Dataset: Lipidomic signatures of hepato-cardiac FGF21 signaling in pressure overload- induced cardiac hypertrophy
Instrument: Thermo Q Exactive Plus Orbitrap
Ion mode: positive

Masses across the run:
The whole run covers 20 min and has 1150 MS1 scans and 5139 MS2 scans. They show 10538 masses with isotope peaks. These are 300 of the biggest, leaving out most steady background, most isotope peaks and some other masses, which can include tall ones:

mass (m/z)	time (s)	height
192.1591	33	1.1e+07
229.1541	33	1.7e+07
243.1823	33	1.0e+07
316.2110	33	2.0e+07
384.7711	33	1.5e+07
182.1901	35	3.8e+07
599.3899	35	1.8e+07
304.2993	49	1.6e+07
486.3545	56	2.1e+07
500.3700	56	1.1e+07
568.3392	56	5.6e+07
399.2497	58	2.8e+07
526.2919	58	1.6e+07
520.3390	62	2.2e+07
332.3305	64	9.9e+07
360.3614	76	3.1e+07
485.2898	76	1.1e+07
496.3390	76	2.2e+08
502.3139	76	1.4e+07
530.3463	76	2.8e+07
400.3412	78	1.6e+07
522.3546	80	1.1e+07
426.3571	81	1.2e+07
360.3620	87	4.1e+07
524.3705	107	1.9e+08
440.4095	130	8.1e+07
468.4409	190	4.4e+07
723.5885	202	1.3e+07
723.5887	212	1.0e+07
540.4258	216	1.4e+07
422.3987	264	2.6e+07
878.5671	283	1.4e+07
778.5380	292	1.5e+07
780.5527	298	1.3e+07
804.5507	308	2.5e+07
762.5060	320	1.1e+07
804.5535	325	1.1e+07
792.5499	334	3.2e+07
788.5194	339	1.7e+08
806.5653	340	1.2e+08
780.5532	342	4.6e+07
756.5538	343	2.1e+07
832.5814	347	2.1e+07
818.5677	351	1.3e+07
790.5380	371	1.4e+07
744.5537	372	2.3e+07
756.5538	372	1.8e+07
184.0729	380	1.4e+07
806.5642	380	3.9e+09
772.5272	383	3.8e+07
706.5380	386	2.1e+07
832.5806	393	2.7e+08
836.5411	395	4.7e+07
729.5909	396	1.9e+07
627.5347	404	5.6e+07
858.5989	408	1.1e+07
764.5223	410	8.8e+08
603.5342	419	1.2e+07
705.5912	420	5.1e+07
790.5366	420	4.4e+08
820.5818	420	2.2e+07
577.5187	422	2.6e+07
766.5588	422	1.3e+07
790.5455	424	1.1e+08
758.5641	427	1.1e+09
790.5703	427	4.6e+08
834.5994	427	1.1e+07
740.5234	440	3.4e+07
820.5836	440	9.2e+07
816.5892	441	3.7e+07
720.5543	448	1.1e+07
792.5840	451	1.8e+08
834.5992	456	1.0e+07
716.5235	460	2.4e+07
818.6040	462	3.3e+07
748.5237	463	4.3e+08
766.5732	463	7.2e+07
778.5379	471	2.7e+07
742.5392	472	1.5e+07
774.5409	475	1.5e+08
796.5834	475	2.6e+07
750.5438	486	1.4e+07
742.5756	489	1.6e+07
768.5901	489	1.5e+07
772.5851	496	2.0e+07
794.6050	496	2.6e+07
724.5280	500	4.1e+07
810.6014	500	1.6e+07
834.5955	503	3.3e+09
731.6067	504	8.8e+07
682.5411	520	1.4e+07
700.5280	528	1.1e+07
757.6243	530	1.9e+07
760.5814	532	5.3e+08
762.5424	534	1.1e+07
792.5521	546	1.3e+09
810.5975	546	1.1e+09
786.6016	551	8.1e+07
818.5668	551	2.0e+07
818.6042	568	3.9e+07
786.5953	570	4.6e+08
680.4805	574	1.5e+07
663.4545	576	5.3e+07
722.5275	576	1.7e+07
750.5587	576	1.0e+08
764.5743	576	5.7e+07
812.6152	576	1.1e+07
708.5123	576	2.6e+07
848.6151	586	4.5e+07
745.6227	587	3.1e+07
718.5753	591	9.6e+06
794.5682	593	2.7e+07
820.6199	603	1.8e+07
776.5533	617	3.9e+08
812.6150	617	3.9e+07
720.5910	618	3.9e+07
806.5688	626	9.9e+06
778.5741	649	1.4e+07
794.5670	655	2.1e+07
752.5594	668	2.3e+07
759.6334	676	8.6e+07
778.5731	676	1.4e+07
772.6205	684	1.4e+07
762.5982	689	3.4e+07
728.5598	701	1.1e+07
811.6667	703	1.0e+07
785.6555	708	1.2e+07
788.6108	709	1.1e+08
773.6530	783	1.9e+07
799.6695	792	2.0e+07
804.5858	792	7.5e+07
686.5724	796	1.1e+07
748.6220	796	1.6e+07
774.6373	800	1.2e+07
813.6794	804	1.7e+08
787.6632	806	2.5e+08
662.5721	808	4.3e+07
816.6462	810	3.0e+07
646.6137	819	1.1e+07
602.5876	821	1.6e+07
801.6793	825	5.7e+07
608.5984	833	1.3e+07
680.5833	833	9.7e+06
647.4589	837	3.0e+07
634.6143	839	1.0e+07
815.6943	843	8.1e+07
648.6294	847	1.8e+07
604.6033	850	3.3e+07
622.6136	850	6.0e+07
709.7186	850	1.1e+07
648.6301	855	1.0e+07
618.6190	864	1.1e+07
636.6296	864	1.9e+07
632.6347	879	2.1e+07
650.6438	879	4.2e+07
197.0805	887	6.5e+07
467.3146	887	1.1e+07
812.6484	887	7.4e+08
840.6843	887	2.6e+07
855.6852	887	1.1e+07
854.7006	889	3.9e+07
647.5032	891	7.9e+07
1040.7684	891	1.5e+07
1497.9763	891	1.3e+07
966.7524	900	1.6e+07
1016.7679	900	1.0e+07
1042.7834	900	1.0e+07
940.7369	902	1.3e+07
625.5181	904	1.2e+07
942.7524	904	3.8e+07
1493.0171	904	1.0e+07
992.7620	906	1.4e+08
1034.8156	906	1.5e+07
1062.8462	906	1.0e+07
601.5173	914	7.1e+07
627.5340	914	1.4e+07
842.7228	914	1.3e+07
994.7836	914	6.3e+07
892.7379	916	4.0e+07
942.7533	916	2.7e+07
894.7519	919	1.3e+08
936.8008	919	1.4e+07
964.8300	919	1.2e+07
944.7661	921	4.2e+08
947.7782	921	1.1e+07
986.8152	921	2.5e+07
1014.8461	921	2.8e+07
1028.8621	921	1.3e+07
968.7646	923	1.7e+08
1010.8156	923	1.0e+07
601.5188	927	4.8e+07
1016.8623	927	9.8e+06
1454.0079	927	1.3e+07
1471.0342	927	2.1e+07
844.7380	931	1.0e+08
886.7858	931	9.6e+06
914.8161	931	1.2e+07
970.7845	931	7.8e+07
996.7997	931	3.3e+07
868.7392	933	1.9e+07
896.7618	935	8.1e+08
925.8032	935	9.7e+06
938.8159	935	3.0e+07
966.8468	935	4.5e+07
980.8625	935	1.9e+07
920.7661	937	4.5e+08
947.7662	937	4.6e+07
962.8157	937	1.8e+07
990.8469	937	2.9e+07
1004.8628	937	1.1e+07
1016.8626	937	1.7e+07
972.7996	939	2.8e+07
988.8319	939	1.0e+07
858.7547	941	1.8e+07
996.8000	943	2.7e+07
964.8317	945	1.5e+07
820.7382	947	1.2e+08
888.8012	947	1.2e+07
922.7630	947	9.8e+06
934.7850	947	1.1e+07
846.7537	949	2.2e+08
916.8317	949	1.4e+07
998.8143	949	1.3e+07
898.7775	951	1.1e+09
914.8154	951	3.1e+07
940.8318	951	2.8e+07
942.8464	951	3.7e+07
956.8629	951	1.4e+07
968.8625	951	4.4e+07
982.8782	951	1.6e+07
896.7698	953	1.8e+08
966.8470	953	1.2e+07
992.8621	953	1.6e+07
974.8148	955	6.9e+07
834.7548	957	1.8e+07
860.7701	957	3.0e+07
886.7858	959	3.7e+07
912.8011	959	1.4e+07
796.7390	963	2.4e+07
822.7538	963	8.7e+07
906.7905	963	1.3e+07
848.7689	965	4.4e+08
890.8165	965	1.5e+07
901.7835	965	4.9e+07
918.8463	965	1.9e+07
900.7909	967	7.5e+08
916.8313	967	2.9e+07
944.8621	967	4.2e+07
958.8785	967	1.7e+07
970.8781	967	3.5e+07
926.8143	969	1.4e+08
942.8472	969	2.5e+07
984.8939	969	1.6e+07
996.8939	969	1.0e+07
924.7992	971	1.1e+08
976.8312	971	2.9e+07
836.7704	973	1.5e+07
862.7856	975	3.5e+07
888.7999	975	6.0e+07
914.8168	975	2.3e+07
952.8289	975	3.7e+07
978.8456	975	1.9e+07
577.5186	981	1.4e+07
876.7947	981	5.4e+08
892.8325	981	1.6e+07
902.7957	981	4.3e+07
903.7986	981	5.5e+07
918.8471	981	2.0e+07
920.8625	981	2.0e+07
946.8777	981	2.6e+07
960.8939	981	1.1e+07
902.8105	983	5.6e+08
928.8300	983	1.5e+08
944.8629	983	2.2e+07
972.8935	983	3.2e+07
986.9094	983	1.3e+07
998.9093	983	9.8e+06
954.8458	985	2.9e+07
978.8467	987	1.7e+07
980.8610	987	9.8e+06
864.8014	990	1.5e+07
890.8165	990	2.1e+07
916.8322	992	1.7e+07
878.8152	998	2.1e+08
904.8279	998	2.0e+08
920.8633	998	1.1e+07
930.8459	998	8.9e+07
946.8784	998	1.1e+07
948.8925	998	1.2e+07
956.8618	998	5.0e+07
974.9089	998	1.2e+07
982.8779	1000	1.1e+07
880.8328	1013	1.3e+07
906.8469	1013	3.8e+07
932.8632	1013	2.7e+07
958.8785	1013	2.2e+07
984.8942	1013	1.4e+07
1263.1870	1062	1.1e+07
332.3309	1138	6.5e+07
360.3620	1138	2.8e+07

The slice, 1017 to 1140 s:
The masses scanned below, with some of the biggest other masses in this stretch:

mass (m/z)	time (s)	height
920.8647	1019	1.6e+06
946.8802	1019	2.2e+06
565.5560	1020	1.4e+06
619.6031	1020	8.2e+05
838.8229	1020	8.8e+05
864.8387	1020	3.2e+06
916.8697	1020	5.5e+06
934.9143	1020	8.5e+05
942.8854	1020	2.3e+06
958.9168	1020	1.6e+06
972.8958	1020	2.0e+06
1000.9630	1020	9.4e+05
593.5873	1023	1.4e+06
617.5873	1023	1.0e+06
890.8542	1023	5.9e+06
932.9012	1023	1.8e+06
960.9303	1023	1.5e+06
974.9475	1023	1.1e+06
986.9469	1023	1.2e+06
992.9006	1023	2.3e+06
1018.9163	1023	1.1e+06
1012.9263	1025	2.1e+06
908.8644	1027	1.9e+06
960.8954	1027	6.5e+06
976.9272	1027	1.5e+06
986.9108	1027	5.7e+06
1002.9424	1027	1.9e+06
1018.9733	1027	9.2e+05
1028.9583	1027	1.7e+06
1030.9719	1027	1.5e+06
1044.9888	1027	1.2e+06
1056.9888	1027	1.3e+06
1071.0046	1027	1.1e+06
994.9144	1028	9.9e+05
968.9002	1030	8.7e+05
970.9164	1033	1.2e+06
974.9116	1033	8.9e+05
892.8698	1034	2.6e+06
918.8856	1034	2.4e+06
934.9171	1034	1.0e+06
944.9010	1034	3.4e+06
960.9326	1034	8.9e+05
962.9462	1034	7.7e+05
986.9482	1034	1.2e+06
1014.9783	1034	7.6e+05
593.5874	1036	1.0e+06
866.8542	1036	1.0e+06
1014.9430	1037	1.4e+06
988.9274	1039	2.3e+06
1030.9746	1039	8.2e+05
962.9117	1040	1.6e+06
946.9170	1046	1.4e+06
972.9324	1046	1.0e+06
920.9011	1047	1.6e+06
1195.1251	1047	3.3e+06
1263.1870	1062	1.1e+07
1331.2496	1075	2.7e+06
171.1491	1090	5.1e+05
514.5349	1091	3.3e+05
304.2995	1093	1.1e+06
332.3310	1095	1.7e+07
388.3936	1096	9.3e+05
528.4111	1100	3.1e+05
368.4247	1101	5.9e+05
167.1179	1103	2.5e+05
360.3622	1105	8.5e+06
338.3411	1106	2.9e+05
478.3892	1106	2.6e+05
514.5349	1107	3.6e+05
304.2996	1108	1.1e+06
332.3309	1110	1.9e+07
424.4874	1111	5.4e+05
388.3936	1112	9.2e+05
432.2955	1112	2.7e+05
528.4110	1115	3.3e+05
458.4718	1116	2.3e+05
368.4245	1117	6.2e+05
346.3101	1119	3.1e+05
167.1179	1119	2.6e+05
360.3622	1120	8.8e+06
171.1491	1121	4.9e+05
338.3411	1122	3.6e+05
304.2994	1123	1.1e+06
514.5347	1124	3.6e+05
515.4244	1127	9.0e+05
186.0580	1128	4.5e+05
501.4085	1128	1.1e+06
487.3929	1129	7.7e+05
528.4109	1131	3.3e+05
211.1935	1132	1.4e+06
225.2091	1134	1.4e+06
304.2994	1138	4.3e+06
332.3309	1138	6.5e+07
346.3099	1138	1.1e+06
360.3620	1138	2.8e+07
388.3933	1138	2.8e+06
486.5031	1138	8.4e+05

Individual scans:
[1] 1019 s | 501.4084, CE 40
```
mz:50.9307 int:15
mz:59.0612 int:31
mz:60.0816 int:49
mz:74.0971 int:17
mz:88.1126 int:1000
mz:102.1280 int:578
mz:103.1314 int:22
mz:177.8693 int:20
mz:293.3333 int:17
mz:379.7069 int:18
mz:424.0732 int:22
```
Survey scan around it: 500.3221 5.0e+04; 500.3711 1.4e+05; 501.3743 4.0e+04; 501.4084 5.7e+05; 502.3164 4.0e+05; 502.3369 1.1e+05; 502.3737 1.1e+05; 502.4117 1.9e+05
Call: Ion formula probably C24H57N2O8+. This ion alone may not settle the call.
Peaks: 102.1280 C6H16N+ | 88.1126 C5H14N+ | 60.0816 C3H10N+

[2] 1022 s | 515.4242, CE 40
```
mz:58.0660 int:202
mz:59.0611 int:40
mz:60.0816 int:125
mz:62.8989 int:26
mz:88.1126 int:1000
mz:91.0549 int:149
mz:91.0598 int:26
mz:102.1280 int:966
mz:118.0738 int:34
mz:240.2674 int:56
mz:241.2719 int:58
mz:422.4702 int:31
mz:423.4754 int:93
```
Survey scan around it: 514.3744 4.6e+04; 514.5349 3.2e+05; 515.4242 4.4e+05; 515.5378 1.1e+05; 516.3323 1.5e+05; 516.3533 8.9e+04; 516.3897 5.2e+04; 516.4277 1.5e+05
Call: Formula candidates: C29H59N2O3S+ 0.41. Fragments with one fitting formula: 102.1280 C6H16N+, 91.0549 C7H7+, 88.1126 C5H14N+, 60.0816 C3H10N+, 58.0660 C3H8N+.

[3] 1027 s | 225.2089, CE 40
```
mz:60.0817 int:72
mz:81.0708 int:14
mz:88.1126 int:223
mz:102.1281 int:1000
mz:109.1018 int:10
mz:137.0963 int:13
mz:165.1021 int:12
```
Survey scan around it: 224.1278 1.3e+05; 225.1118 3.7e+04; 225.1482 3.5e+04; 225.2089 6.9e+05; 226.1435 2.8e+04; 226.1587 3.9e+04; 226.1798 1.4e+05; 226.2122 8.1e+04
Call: Fragments with one fitting formula: 102.1281 C6H16N+, 88.1126 C5H14N+, 60.0817 C3H10N+.

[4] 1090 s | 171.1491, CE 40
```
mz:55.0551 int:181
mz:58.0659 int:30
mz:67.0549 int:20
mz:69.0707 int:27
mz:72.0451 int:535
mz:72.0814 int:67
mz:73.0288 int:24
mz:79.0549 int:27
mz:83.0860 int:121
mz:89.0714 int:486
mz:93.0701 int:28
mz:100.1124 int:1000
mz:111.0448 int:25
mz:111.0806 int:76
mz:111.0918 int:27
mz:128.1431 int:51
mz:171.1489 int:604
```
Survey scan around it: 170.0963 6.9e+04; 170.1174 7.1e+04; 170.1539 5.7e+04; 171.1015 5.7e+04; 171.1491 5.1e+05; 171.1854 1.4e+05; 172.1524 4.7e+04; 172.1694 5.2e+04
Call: Likely formula C9H18N2O ([M+H]+, ion C9H19N2O+).
Peaks: 171.1489 C9H19N2O+ precursor | 128.1431 C8H18N+ (loss of HNCO) | 111.0806 C7H11O+ (loss of C2H8N2) | 100.1124 C6H14N+ (loss of C3H5NO) | 89.0714 C3H9N2O+ (loss of C6H10) | 83.0860 C6H11+ (loss of C3H8N2O) | 72.0814 C4H10N+ (loss of C5H9NO) | 72.0451 C3H6NO+ (loss of C6H13N) | 55.0551 C4H7+ (loss of C5H12N2O)

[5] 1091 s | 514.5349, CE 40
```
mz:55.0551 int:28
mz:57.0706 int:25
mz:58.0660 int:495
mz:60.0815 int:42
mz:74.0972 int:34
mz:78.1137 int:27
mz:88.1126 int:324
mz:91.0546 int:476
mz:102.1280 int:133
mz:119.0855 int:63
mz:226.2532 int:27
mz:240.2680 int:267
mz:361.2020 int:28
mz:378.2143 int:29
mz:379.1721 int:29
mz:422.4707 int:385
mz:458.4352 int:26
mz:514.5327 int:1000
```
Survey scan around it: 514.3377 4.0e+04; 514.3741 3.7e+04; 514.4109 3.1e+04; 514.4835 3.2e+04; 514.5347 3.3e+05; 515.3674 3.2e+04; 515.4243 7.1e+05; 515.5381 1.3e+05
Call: Likely formula C36H68N ([M]+, ion C36H68N+). Likely class: Benzene and substituted derivatives.
Peaks: 514.5327 C36H68N+ precursor | 240.2680 C16H34N+ | 226.2532 C15H32N+ | 119.0855 C9H11+ | 102.1280 C6H16N+ | 91.0546 C7H7+ | 88.1126 C5H14N+ | 74.0972 C4H12N+ | 60.0815 C3H10N+ | 58.0660 C3H8N+ | 57.0706 C4H9+ | 55.0551 C4H7+

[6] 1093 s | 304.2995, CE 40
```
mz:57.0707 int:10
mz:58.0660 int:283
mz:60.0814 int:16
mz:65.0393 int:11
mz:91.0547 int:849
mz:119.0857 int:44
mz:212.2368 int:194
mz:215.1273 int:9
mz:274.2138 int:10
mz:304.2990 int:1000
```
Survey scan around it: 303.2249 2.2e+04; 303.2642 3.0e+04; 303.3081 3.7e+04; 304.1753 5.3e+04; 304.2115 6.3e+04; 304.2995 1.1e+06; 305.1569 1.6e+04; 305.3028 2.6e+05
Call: Putatively Benzododecinium (C21H38N, [M]+): CCCCCCCCCCCC[N+](C)(C)Cc1ccccc1 Chain isomers are possible. (Benzene and substituted derivatives).
Peaks: 304.2990 C21H38N+ precursor | 212.2368 C14H30N+ (loss of C7H8) | 91.0547 C7H7+ | 65.0393 C5H5+ | 58.0660 C3H8N+ | 57.0707 C4H9+

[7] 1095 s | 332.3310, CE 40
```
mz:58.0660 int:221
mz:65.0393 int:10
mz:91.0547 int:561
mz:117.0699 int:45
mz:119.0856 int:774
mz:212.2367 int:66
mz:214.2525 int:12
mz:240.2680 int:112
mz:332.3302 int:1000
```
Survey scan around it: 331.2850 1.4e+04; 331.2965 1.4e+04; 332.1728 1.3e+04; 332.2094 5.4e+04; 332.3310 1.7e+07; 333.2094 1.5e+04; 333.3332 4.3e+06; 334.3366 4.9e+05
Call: Ion formula probably C23H42N+.
Structure candidates for C23H42N [M]+, most likely first: dodecyl-[(4-ethylphenyl)methyl]-dimethylazanium, CCCCCCCCCCCC[N+](C)(C)Cc1ccc(CC)cc1: 27% | Benzyl-dimethyl-tetradecylammonium, CCCCCCCCCCCCCC[N+](C)(C)Cc1ccccc1: 8% | dodecyl-dimethyl-(1-phenylpropan-2-yl)azanium, CCCCCCCCCCCC[N+](C)(C)C(C)Cc1ccccc1: 6% | something else: 59%
Peaks: 332.3302 C23H42N+ precursor | 240.2680 C16H34N+ (loss of C7H8) | 212.2367 C14H30N+ (loss of C9H12) | 119.0856 C9H11+ | 117.0699 C9H9+ | 91.0547 C7H7+ | 58.0660 C3H8N+

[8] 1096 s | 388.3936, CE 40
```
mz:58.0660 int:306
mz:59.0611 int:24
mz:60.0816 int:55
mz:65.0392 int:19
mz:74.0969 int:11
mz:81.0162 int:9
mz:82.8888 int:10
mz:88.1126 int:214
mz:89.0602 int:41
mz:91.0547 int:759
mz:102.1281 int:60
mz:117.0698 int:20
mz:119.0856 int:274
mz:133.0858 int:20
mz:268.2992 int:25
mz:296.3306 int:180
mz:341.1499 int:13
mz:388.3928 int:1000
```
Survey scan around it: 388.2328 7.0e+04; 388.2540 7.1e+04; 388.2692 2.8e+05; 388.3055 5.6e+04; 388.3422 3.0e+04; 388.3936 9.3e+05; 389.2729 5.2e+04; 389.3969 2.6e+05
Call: Composition C27H50N+; not identified further. Likely class: Benzene and substituted derivatives.
Peaks: 388.3928 C27H50N+ precursor | 296.3306 C20H42N+ (loss of C7H8) | 119.0856 C9H11+ | 102.1281 C6H16N+ | 91.0547 C7H7+ | 88.1126 C5H14N+ | 60.0816 C3H10N+ | 58.0660 C3H8N+

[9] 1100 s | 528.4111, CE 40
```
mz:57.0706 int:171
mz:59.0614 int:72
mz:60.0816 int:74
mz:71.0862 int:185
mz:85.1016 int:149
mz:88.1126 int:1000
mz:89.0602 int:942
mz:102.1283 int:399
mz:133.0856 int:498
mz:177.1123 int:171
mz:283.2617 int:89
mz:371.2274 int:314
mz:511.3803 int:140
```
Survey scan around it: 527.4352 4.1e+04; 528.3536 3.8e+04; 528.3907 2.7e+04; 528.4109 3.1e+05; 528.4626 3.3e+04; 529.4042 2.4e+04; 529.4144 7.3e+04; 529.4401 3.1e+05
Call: Composition C26H58NO9+; not identified further. Likely class: Organooxygen compounds.
Peaks: 371.2274 C16H35O9+ (loss of C10H23N) | 177.1123 C8H17O4+ | 133.0856 C6H13O3+ | 89.0602 C4H9O2+ | 85.1016 C6H13+ | 71.0862 C5H11+ | 57.0706 C4H9+

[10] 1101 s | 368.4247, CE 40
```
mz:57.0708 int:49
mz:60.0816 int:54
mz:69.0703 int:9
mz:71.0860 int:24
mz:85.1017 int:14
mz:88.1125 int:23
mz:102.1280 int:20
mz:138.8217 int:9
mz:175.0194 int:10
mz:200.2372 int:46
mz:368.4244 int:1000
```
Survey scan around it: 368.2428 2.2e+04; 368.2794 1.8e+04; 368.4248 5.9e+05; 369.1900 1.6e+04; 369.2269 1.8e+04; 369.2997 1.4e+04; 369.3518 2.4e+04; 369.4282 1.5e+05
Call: Composition C25H54N+; not identified further. Likely class: Organonitrogen compounds.
Peaks: 368.4244 C25H54N+ precursor | 200.2372 C13H30N+ (loss of C12H24) | 102.1280 C6H16N+ | 88.1125 C5H14N+ | 85.1017 C6H13+ | 71.0860 C5H11+ | 69.0703 C5H9+ | 60.0816 C3H10N+ | 57.0708 C4H9+

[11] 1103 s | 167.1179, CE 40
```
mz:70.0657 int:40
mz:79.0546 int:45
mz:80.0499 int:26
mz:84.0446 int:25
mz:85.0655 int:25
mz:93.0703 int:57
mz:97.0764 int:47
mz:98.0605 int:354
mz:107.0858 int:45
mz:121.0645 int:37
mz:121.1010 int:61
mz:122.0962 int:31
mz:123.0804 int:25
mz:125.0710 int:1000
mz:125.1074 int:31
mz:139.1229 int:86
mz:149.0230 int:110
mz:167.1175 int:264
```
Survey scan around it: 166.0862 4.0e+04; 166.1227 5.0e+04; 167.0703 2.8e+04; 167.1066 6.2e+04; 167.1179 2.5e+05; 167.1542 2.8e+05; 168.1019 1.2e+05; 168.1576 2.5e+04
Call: Composition C9H15N2O+; not identified further.
Peaks: 167.1175 C9H15N2O+ precursor | 139.1229 C8H15N2+ (loss of CO) | 125.0710 C6H9N2O+ (loss of C3H6) | 107.0858 C8H11+ (loss of CH4N2O) | 98.0605 C5H8NO+ (loss of C4H7N) | 97.0764 C5H9N2+ (loss of C4H6O) | 93.0703 C7H9+ (loss of C2H6N2O) | 79.0546 C6H7+ (loss of C3H8N2O) | 70.0657 C4H8N+ (loss of C5H7NO)

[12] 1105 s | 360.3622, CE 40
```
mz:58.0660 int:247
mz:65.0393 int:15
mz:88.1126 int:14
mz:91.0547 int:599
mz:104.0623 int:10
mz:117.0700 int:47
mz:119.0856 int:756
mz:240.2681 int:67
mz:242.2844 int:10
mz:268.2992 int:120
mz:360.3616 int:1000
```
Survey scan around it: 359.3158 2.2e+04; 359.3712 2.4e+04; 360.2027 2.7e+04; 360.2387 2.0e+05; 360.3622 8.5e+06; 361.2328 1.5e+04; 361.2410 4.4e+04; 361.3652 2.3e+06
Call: Composition C25H46N+; not identified further. Likely class: Benzene and substituted derivatives.
Peaks: 360.3616 C25H46N+ precursor | 268.2992 C18H38N+ (loss of C7H8) | 240.2681 C16H34N+ (loss of C9H12) | 119.0856 C9H11+ | 117.0700 C9H9+ | 91.0547 C7H7+ | 58.0660 C3H8N+

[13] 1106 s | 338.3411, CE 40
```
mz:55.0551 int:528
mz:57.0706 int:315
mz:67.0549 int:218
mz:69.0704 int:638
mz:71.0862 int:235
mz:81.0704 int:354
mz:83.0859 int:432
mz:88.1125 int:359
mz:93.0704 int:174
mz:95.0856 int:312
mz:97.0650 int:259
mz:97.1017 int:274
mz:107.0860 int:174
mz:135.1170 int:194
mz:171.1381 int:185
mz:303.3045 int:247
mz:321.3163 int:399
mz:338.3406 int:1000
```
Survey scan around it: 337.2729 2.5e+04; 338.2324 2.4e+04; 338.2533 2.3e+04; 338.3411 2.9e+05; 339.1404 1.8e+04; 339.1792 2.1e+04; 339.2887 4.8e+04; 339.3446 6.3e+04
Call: C22H43NO, [M+H]+: FA 22:1 amide or an isomer (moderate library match). Compound class: fatty acid amide.
Peaks: 338.3406 C22H44NO+ precursor | 321.3163 C22H41O+ (loss of NH3) | 303.3045 C22H39+ (loss of H2O + NH3) | 135.1170 C10H15+ | 107.0860 C8H11+ | 97.1017 C7H13+ | 95.0856 C7H11+ | 93.0704 C7H9+ | 83.0859 C6H11+ | 81.0704 C6H9+ | 71.0862 C5H11+ | 69.0704 C5H9+ | 67.0549 C5H7+ | 57.0706 C4H9+ | 55.0551 C4H7+

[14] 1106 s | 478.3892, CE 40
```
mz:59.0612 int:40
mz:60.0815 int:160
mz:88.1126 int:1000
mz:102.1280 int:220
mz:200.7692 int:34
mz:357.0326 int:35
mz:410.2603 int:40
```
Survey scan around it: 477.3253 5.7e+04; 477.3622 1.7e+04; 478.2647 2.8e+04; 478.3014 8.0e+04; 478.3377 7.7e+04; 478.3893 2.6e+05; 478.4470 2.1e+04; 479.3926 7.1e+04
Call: Composition C29H52NO4+; not identified further.
Peaks: 102.1280 C6H16N+ | 88.1126 C5H14N+ | 60.0815 C3H10N+

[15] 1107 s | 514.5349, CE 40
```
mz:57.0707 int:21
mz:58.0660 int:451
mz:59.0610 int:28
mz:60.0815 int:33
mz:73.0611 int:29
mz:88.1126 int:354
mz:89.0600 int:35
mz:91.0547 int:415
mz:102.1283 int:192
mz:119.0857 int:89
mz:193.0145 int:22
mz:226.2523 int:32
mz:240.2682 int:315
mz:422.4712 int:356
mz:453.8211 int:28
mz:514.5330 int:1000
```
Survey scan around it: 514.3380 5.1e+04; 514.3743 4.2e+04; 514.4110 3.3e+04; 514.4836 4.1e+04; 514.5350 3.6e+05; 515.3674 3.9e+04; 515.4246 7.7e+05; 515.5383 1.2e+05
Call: Composition C36H68N+; not identified further. Likely class: Benzene and substituted derivatives.
Peaks: 514.5330 C36H68N+ precursor | 422.4712 C29H60N+ (loss of C7H8) | 240.2682 C16H34N+ | 226.2523 C15H32N+ | 119.0857 C9H11+ | 102.1283 C6H16N+ | 91.0547 C7H7+ | 88.1126 C5H14N+ | 60.0815 C3H10N+ | 58.0660 C3H8N+ | 57.0707 C4H9+

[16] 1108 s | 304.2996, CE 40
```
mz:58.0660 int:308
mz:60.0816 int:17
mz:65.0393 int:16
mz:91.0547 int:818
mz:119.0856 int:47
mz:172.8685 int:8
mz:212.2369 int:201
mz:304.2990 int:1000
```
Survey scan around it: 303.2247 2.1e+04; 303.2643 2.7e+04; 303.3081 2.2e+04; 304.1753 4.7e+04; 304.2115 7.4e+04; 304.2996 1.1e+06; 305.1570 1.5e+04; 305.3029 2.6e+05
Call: [M]+ of C21H38N: Benzododecinium, CCCCCCCCCCCC[N+](C)(C)Cc1ccccc1, or an isomer much like it. Likely class: Benzene and substituted derivatives.
Peaks: 304.2990 C21H38N+ precursor | 212.2369 C14H30N+ (loss of C7H8) | 119.0856 C9H11+ (loss of C12H27N) | 91.0547 C7H7+ | 58.0660 C3H8N+

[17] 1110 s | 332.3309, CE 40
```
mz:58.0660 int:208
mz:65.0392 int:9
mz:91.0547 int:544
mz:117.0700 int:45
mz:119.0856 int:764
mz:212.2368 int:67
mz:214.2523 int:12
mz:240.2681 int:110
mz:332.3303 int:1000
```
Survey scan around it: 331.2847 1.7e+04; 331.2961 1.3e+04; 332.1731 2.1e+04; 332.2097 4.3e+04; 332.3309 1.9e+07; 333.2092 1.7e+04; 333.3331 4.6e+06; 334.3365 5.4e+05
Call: Ion formula probably C23H42N+.
Structure candidates for C23H42N [M]+, most likely first: dodecyl-[(4-ethylphenyl)methyl]-dimethylazanium, CCCCCCCCCCCC[N+](C)(C)Cc1ccc(CC)cc1: 27% | Benzyl-dimethyl-tetradecylammonium, CCCCCCCCCCCCCC[N+](C)(C)Cc1ccccc1: 8% | dodecyl-dimethyl-(1-phenylpropan-2-yl)azanium, CCCCCCCCCCCC[N+](C)(C)C(C)Cc1ccccc1: 6% | something else: 59%
Peaks: 332.3303 C23H42N+ precursor | 240.2681 C16H34N+ (loss of C7H8) | 212.2368 C14H30N+ (loss of C9H12) | 119.0856 C9H11+ | 117.0700 C9H9+ | 91.0547 C7H7+ | 58.0660 C3H8N+

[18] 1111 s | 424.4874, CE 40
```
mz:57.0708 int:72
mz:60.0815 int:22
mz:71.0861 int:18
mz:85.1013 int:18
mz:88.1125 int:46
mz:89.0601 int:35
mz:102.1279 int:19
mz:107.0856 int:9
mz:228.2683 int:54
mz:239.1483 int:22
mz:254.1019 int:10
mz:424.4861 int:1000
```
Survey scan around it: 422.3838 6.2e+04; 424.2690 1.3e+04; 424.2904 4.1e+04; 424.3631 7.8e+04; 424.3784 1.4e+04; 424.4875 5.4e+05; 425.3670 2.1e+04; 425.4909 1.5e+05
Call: Level 4: C29H62N+.
Peaks: 424.4861 C29H62N+ precursor | 228.2683 C15H34N+ (loss of C14H28) | 102.1279 C6H16N+ | 88.1125 C5H14N+ | 85.1013 C6H13+ | 71.0861 C5H11+ | 60.0815 C3H10N+ | 57.0708 C4H9+

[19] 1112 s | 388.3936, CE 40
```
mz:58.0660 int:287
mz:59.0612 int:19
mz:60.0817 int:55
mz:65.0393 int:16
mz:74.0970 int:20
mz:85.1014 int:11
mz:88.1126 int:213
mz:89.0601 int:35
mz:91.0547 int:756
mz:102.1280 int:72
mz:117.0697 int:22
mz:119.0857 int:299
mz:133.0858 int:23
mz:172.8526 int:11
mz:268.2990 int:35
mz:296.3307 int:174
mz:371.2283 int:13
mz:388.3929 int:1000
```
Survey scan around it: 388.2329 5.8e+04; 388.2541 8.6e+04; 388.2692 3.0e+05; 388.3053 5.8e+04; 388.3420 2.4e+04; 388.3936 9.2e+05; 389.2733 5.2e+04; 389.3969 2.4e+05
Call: Composition C27H50N+; not identified further. Likely class: Benzene and substituted derivatives.
Peaks: 388.3929 C27H50N+ precursor | 296.3307 C20H42N+ (loss of C7H8) | 119.0857 C9H11+ | 102.1280 C6H16N+ | 91.0547 C7H7+ | 88.1126 C5H14N+ | 60.0817 C3H10N+ | 58.0660 C3H8N+

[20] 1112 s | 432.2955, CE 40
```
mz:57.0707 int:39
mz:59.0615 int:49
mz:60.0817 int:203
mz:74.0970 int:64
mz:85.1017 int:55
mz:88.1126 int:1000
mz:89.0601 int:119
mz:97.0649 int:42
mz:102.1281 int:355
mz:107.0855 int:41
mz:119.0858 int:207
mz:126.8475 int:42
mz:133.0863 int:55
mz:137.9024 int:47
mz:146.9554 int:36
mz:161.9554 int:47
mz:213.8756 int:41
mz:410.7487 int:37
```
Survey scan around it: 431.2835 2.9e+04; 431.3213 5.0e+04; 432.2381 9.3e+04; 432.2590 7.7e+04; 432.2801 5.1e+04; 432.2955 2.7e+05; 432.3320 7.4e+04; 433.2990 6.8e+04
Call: Ion formula probably C22H42NO7+. This scan alone may not settle the call. The spectrum may be mixed.
Peaks: 133.0863 C6H13O3+ | 119.0858 C9H11+ | 107.0855 C8H11+ | 102.1281 C6H16N+ | 97.0649 C6H9O+ | 89.0601 C4H9O2+ | 88.1126 C5H14N+ | 85.1017 C6H13+ | 74.0970 C4H12N+ | 60.0817 C3H10N+

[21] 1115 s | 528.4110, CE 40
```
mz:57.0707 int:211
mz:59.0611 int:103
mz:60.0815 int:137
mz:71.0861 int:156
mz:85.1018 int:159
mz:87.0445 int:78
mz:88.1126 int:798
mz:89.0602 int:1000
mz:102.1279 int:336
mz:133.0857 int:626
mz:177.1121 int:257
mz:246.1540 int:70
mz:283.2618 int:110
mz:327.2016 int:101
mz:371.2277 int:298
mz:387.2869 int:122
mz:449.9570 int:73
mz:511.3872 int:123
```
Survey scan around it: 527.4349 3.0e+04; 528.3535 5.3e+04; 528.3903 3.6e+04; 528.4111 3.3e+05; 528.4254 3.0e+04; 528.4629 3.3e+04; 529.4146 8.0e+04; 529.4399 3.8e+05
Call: Composition C26H58NO9+; not identified further. Likely class: Organooxygen compounds.
Peaks: 511.3872 C26H55O9+ (loss of NH3) | 371.2277 C16H35O9+ (loss of C10H23N) | 327.2016 C14H31O8+ | 177.1121 C8H17O4+ | 133.0857 C6H13O3+ | 89.0602 C4H9O2+ | 87.0445 C4H7O2+ | 85.1018 C6H13+ | 71.0861 C5H11+ | 57.0707 C4H9+

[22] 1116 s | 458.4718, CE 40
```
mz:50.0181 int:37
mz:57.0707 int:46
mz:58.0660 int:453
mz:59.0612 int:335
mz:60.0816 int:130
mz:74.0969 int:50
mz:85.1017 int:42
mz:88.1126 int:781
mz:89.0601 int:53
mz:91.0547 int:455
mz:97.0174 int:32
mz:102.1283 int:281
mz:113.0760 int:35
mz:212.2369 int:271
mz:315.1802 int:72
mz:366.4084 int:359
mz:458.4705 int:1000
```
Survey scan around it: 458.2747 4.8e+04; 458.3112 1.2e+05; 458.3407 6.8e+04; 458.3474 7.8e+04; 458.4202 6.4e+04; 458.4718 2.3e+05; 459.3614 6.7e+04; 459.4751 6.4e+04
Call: Likely formula C32H60N ([M]+, ion C32H60N+). Likely class: Benzene and substituted derivatives.
Peaks: 458.4705 C32H60N+ precursor | 366.4084 C25H52N+ (loss of C7H8) | 212.2369 C14H30N+ | 102.1283 C6H16N+ | 91.0547 C7H7+ | 88.1126 C5H14N+ | 85.1017 C6H13+ | 74.0969 C4H12N+ | 60.0816 C3H10N+ | 58.0660 C3H8N+ | 57.0707 C4H9+

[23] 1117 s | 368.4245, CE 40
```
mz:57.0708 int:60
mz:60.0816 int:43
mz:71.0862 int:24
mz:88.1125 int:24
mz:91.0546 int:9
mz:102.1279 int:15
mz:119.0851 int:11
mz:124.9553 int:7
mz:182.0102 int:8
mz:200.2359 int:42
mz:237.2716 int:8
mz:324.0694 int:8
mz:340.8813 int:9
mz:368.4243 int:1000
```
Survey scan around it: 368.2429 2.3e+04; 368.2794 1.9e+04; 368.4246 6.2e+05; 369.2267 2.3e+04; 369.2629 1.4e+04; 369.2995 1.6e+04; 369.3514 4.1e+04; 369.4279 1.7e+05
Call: Composition C25H54N+; not identified further. Likely class: Organonitrogen compounds.
Peaks: 368.4243 C25H54N+ precursor | 102.1279 C6H16N+ | 88.1125 C5H14N+ | 71.0862 C5H11+ | 60.0816 C3H10N+ | 57.0708 C4H9+

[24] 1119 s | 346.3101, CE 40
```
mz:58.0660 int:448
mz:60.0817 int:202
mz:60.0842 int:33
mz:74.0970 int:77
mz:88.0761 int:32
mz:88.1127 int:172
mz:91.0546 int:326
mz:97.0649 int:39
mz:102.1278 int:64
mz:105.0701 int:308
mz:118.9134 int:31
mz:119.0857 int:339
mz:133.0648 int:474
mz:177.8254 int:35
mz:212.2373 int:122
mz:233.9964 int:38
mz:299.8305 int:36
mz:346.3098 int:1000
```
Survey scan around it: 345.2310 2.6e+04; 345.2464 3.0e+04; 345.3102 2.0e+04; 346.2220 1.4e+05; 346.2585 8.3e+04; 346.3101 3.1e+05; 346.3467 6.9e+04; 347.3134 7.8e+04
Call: Composition C23H40NO+; not identified further.
Peaks: 346.3098 C23H40NO+ precursor | 212.2373 C14H30N+ (loss of C9H10O) | 133.0648 C9H9O+ | 119.0857 C9H11+ | 105.0701 C8H9+ | 102.1278 C6H16N+ | 97.0649 C6H9O+ | 91.0546 C7H7+ | 88.1127 C5H14N+ | 88.0761 C4H10NO+ | 74.0970 C4H12N+ | 60.0817 C3H10N+ | 58.0660 C3H8N+

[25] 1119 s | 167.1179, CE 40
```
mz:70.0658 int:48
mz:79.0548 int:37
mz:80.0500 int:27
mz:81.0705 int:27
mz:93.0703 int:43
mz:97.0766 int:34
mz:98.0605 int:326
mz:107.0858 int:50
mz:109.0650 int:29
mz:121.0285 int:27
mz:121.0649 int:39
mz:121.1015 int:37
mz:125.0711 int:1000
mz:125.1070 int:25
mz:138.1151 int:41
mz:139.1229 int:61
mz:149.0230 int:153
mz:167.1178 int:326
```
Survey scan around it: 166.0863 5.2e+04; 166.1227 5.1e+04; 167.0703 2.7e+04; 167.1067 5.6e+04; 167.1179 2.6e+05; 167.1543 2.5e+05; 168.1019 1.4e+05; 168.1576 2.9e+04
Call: Composition C9H15N2O+; not identified further.
Peaks: 167.1178 C9H15N2O+ precursor | 139.1229 C8H15N2+ (loss of CO) | 125.0711 C6H9N2O+ (loss of C3H6) | 107.0858 C8H11+ (loss of CH4N2O) | 98.0605 C5H8NO+ (loss of C4H7N) | 93.0703 C7H9+ (loss of C2H6N2O) | 70.0658 C4H8N+ (loss of C5H7NO)

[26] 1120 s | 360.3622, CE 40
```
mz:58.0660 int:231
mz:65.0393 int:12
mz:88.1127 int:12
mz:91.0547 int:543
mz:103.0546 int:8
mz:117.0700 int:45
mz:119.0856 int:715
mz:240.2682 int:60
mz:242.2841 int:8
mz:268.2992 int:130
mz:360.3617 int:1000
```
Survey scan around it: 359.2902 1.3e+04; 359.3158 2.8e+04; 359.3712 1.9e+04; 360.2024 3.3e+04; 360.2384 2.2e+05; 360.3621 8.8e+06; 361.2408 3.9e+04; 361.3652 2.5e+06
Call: Likely formula C25H46N ([M]+, ion C25H46N+). Likely class: Benzene and substituted derivatives.
Structure candidates for C25H46N [M]+, most likely first: (4-ethylphenyl)methyl-dimethyl-tetradecylazanium, CCCCCCCCCCCCCC[N+](C)(C)Cc1ccc(CC)cc1: 49% | Cetalkonium, CCCCCCCCCCCCCCCC[N+](C)(C)Cc1ccccc1: 13% | something else: 38%
Peaks: 360.3617 C25H46N+ precursor | 268.2992 C18H38N+ (loss of C7H8) | 240.2682 C16H34N+ (loss of C9H12) | 119.0856 C9H11+ | 117.0700 C9H9+ | 91.0547 C7H7+ | 58.0660 C3H8N+

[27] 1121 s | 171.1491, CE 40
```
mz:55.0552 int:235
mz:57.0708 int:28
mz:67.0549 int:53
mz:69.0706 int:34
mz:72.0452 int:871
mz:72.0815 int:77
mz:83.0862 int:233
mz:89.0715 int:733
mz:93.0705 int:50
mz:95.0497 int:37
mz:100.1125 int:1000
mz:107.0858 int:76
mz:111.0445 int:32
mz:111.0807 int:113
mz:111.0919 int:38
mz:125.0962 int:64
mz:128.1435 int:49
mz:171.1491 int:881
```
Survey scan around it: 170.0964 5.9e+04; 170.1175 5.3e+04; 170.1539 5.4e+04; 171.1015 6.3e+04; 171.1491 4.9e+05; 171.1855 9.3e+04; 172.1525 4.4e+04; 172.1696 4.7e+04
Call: Likely formula C9H18N2O ([M+H]+, ion C9H19N2O+).
Peaks: 171.1491 C9H19N2O+ precursor | 128.1435 C8H18N+ (loss of HNCO) | 125.0962 C8H13O+ (loss of CH6N2) | 111.0807 C7H11O+ (loss of C2H8N2) | 107.0858 C8H11+ | 100.1125 C6H14N+ (loss of C3H5NO) | 93.0705 C7H9+ | 89.0715 C3H9N2O+ (loss of C6H10) | 83.0862 C6H11+ (loss of C3H8N2O) | 72.0815 C4H10N+ (loss of C5H9NO) | 72.0452 C3H6NO+ (loss of C6H13N) | 67.0549 C5H7+ (loss of C4H12N2O) | 55.0552 C4H7+ (loss of C5H12N2O)

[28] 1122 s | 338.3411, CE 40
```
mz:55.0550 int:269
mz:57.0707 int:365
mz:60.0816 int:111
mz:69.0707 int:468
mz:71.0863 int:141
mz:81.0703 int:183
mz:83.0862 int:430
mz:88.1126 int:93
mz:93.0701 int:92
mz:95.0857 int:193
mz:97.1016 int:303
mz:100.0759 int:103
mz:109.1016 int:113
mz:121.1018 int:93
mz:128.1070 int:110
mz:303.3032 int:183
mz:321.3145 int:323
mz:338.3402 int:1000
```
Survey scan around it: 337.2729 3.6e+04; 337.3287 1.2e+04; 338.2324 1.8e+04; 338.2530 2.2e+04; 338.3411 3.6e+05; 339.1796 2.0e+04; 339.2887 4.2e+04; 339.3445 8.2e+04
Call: [M+H]+ of C22H43NO. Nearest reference: FA 22:1 amide; the fit is partial. Double-bond position and branching are not determined. (fatty acid amide).
Peaks: 338.3402 C22H44NO+ precursor | 321.3145 C22H41O+ (loss of NH3) | 121.1018 C9H13+ | 109.1016 C8H13+ | 100.0759 C5H10NO+ | 97.1016 C7H13+ | 95.0857 C7H11+ | 93.0701 C7H9+ | 83.0862 C6H11+ | 81.0703 C6H9+ | 71.0863 C5H11+ | 69.0707 C5H9+ | 57.0707 C4H9+ | 55.0550 C4H7+

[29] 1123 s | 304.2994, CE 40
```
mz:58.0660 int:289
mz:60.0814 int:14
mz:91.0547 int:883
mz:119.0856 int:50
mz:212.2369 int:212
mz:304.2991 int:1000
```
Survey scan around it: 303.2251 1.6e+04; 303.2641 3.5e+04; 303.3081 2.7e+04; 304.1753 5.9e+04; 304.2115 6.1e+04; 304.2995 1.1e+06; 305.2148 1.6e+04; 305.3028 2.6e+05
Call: [M]+ of C21H38N: Benzododecinium, CCCCCCCCCCCC[N+](C)(C)Cc1ccccc1, or an isomer much like it. Likely class: Benzene and substituted derivatives.
Peaks: 304.2991 C21H38N+ precursor | 212.2369 C14H30N+ (loss of C7H8) | 119.0856 C9H11+ (loss of C12H27N) | 91.0547 C7H7+ | 58.0660 C3H8N+

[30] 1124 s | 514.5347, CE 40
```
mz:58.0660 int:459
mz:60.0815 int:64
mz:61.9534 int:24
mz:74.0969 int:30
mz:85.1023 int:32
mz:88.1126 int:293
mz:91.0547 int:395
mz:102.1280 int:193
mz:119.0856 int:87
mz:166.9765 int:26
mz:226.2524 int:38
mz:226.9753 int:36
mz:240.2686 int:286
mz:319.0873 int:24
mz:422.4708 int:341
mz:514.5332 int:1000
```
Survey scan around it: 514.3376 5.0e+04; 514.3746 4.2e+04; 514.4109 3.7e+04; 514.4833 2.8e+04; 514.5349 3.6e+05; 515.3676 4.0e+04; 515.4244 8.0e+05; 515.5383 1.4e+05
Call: Composition C36H68N+; not identified further. Likely class: Benzene and substituted derivatives.
Peaks: 514.5332 C36H68N+ precursor | 422.4708 C29H60N+ (loss of C7H8) | 240.2686 C16H34N+ | 226.2524 C15H32N+ | 119.0856 C9H11+ | 102.1280 C6H16N+ | 91.0547 C7H7+ | 88.1126 C5H14N+ | 85.1023 C6H13+ | 74.0969 C4H12N+ | 60.0815 C3H10N+ | 58.0660 C3H8N+

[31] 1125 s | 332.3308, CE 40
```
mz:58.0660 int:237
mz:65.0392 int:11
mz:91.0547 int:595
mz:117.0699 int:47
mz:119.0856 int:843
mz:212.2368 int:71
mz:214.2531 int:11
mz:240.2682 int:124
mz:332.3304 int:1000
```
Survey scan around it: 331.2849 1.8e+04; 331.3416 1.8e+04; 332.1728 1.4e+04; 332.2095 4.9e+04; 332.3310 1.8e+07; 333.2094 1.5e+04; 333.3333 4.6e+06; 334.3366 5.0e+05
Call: Ion formula probably C23H42N+.
Structure candidates for C23H42N [M]+, most likely first: dodecyl-[(4-ethylphenyl)methyl]-dimethylazanium, CCCCCCCCCCCC[N+](C)(C)Cc1ccc(CC)cc1: 27% | Benzyl-dimethyl-tetradecylammonium, CCCCCCCCCCCCCC[N+](C)(C)Cc1ccccc1: 8% | dodecyl-dimethyl-(1-phenylpropan-2-yl)azanium, CCCCCCCCCCCC[N+](C)(C)C(C)Cc1ccccc1: 6% | something else: 59%
Peaks: 332.3304 C23H42N+ precursor | 240.2682 C16H34N+ (loss of C7H8) | 212.2368 C14H30N+ (loss of C9H12) | 119.0856 C9H11+ | 117.0699 C9H9+ | 91.0547 C7H7+ | 58.0660 C3H8N+

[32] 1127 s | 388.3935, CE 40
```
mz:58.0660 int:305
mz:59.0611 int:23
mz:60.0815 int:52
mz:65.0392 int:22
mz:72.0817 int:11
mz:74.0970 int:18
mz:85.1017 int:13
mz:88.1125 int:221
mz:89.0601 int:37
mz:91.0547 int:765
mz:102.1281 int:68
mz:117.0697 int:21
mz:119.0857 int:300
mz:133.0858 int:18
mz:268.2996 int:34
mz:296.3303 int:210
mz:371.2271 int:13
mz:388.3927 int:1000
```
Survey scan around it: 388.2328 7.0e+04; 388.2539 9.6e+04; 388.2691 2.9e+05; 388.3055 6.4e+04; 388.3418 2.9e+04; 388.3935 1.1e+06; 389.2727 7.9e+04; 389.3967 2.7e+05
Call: Composition C27H50N+; not identified further. Likely class: Benzene and substituted derivatives.
Peaks: 388.3927 C27H50N+ precursor | 296.3303 C20H42N+ (loss of C7H8) | 268.2996 C18H38N+ (loss of C9H12) | 119.0857 C9H11+ | 102.1281 C6H16N+ | 91.0547 C7H7+ | 88.1125 C5H14N+ | 60.0815 C3H10N+ | 58.0660 C3H8N+

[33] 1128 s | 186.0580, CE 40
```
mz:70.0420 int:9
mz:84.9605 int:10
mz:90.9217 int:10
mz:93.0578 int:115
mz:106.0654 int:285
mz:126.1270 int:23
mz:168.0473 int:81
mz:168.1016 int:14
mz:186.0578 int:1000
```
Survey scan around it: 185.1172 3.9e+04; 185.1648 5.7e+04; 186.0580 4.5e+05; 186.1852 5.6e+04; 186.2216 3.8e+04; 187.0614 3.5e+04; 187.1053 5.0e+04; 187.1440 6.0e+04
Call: Ion formula probably C8H12NO2S+.
Peaks: 186.0578 C8H12NO2S+ precursor | 168.0473 C8H10NOS+ (loss of H2O) | 106.0654 C7H8N+ (loss of CH4O2S) | 93.0578 C6H7N+•

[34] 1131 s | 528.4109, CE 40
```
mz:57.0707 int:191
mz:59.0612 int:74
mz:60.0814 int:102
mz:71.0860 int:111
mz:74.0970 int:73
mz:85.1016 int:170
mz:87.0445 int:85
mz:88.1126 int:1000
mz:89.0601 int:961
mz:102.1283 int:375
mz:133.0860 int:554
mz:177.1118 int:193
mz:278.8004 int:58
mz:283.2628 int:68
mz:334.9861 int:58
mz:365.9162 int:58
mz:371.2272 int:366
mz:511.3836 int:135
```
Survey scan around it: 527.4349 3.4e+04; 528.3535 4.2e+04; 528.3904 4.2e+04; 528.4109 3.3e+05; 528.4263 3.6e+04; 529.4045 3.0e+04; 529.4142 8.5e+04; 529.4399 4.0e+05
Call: Composition C26H58NO9+; not identified further. Likely class: Organooxygen compounds.
Peaks: 511.3836 C26H55O9+ (loss of NH3) | 371.2272 C16H35O9+ (loss of C10H23N) | 283.2628 C18H35O2+ | 177.1118 C8H17O4+ | 133.0860 C6H13O3+ | 89.0601 C4H9O2+ | 87.0445 C4H7O2+ | 85.1016 C6H13+ | 71.0860 C5H11+ | 57.0707 C4H9+

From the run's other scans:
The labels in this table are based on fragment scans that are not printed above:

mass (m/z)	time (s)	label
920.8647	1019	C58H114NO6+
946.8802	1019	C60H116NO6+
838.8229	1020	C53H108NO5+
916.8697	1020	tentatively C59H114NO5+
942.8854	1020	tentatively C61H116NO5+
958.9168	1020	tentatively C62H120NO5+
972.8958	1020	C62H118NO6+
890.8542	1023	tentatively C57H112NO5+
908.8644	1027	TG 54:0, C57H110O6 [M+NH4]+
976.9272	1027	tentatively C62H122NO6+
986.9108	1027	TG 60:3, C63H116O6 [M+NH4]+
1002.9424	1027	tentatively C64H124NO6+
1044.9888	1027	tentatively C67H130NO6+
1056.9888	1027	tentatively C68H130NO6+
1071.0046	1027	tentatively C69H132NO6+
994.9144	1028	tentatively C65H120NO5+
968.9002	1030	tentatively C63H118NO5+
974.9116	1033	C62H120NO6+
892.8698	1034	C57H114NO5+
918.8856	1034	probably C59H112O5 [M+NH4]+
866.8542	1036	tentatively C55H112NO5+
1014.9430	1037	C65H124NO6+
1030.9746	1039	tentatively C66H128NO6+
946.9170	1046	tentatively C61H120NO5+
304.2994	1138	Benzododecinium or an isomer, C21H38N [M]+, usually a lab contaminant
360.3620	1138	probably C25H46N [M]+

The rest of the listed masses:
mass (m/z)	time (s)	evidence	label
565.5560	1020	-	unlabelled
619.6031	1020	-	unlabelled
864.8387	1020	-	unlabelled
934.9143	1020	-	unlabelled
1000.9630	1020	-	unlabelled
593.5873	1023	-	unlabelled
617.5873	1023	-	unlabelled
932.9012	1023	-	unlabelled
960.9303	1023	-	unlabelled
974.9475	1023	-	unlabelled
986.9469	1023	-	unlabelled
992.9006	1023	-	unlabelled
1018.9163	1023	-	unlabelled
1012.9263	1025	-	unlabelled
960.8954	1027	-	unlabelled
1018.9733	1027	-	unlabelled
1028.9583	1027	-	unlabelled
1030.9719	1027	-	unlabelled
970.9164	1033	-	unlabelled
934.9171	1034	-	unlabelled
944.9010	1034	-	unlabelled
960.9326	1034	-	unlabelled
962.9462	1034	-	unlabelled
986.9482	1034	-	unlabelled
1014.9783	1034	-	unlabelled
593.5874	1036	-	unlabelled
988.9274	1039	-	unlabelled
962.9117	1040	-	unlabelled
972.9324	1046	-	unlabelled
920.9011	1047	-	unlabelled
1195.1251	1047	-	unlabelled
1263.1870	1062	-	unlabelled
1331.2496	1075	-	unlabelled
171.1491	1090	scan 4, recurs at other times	probably C9H18N2O [M+H]+ (perhaps background, or a peak's tail)
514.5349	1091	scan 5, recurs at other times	probably C36H68N [M]+ (perhaps background, or a peak's tail)
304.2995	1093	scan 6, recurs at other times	putatively Benzododecinium or an isomer, C21H38N [M]+, usually a lab contaminant (perhaps background, or a peak's tail)
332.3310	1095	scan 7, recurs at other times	tentatively C23H42N+ (perhaps background, or a peak's tail)
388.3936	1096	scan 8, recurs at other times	C27H50N+ (perhaps background, or a peak's tail)
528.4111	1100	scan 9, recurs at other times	C26H58NO9+ (perhaps background, or a peak's tail)
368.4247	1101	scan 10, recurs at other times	C25H54N+ (perhaps background, or a peak's tail)
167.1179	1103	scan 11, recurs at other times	C9H15N2O+ (perhaps background, or a peak's tail)
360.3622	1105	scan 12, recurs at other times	C25H46N+ (perhaps background, or a peak's tail)
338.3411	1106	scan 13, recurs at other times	tentatively FA 22:1 amide or an isomer, C22H43NO [M+H]+, usually a lab contaminant (perhaps background, or a peak's tail)
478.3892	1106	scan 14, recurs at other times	C29H52NO4+ (perhaps background, or a peak's tail)
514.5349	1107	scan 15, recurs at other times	C36H68N+ (perhaps background, or a peak's tail)
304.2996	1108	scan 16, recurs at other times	Benzododecinium or an isomer, C21H38N [M]+, usually a lab contaminant (perhaps background, or a peak's tail)
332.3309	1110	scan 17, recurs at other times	tentatively C23H42N+ (perhaps background, or a peak's tail)
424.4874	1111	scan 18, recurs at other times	C29H62N+ (perhaps background, or a peak's tail)
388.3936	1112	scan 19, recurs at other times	C27H50N+ (perhaps background, or a peak's tail)
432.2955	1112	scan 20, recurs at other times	tentatively C22H42NO7+ (the spectrum may be mixed) (perhaps background, or a peak's tail)
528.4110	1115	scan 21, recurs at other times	C26H58NO9+ (perhaps background, or a peak's tail)
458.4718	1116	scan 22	probably C32H60N [M]+
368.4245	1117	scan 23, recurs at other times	C25H54N+ (perhaps background, or a peak's tail)
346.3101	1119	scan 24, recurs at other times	C23H40NO+ (perhaps background, or a peak's tail)
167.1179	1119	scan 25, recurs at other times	C9H15N2O+ (perhaps background, or a peak's tail)
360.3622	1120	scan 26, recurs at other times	probably C25H46N [M]+ (perhaps background, or a peak's tail)
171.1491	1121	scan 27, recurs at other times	probably C9H18N2O [M+H]+ (perhaps background, or a peak's tail)
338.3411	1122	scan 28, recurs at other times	tentatively FA 22:1 amide or an isomer, C22H43NO [M+H]+, usually a lab contaminant (perhaps background, or a peak's tail)
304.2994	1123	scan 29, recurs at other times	Benzododecinium or an isomer, C21H38N [M]+, usually a lab contaminant (perhaps background, or a peak's tail)
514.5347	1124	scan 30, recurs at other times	C36H68N+ (perhaps background, or a peak's tail)
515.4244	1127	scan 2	unlabelled
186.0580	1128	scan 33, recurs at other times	tentatively C8H12NO2S+ (perhaps background, or a peak's tail)
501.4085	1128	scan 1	tentatively C24H57N2O8+
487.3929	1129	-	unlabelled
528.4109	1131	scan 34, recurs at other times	C26H58NO9+ (perhaps background, or a peak's tail)
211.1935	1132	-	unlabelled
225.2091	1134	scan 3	unlabelled
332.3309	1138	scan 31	tentatively C23H42N+
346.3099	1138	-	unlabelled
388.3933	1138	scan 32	C27H50N+
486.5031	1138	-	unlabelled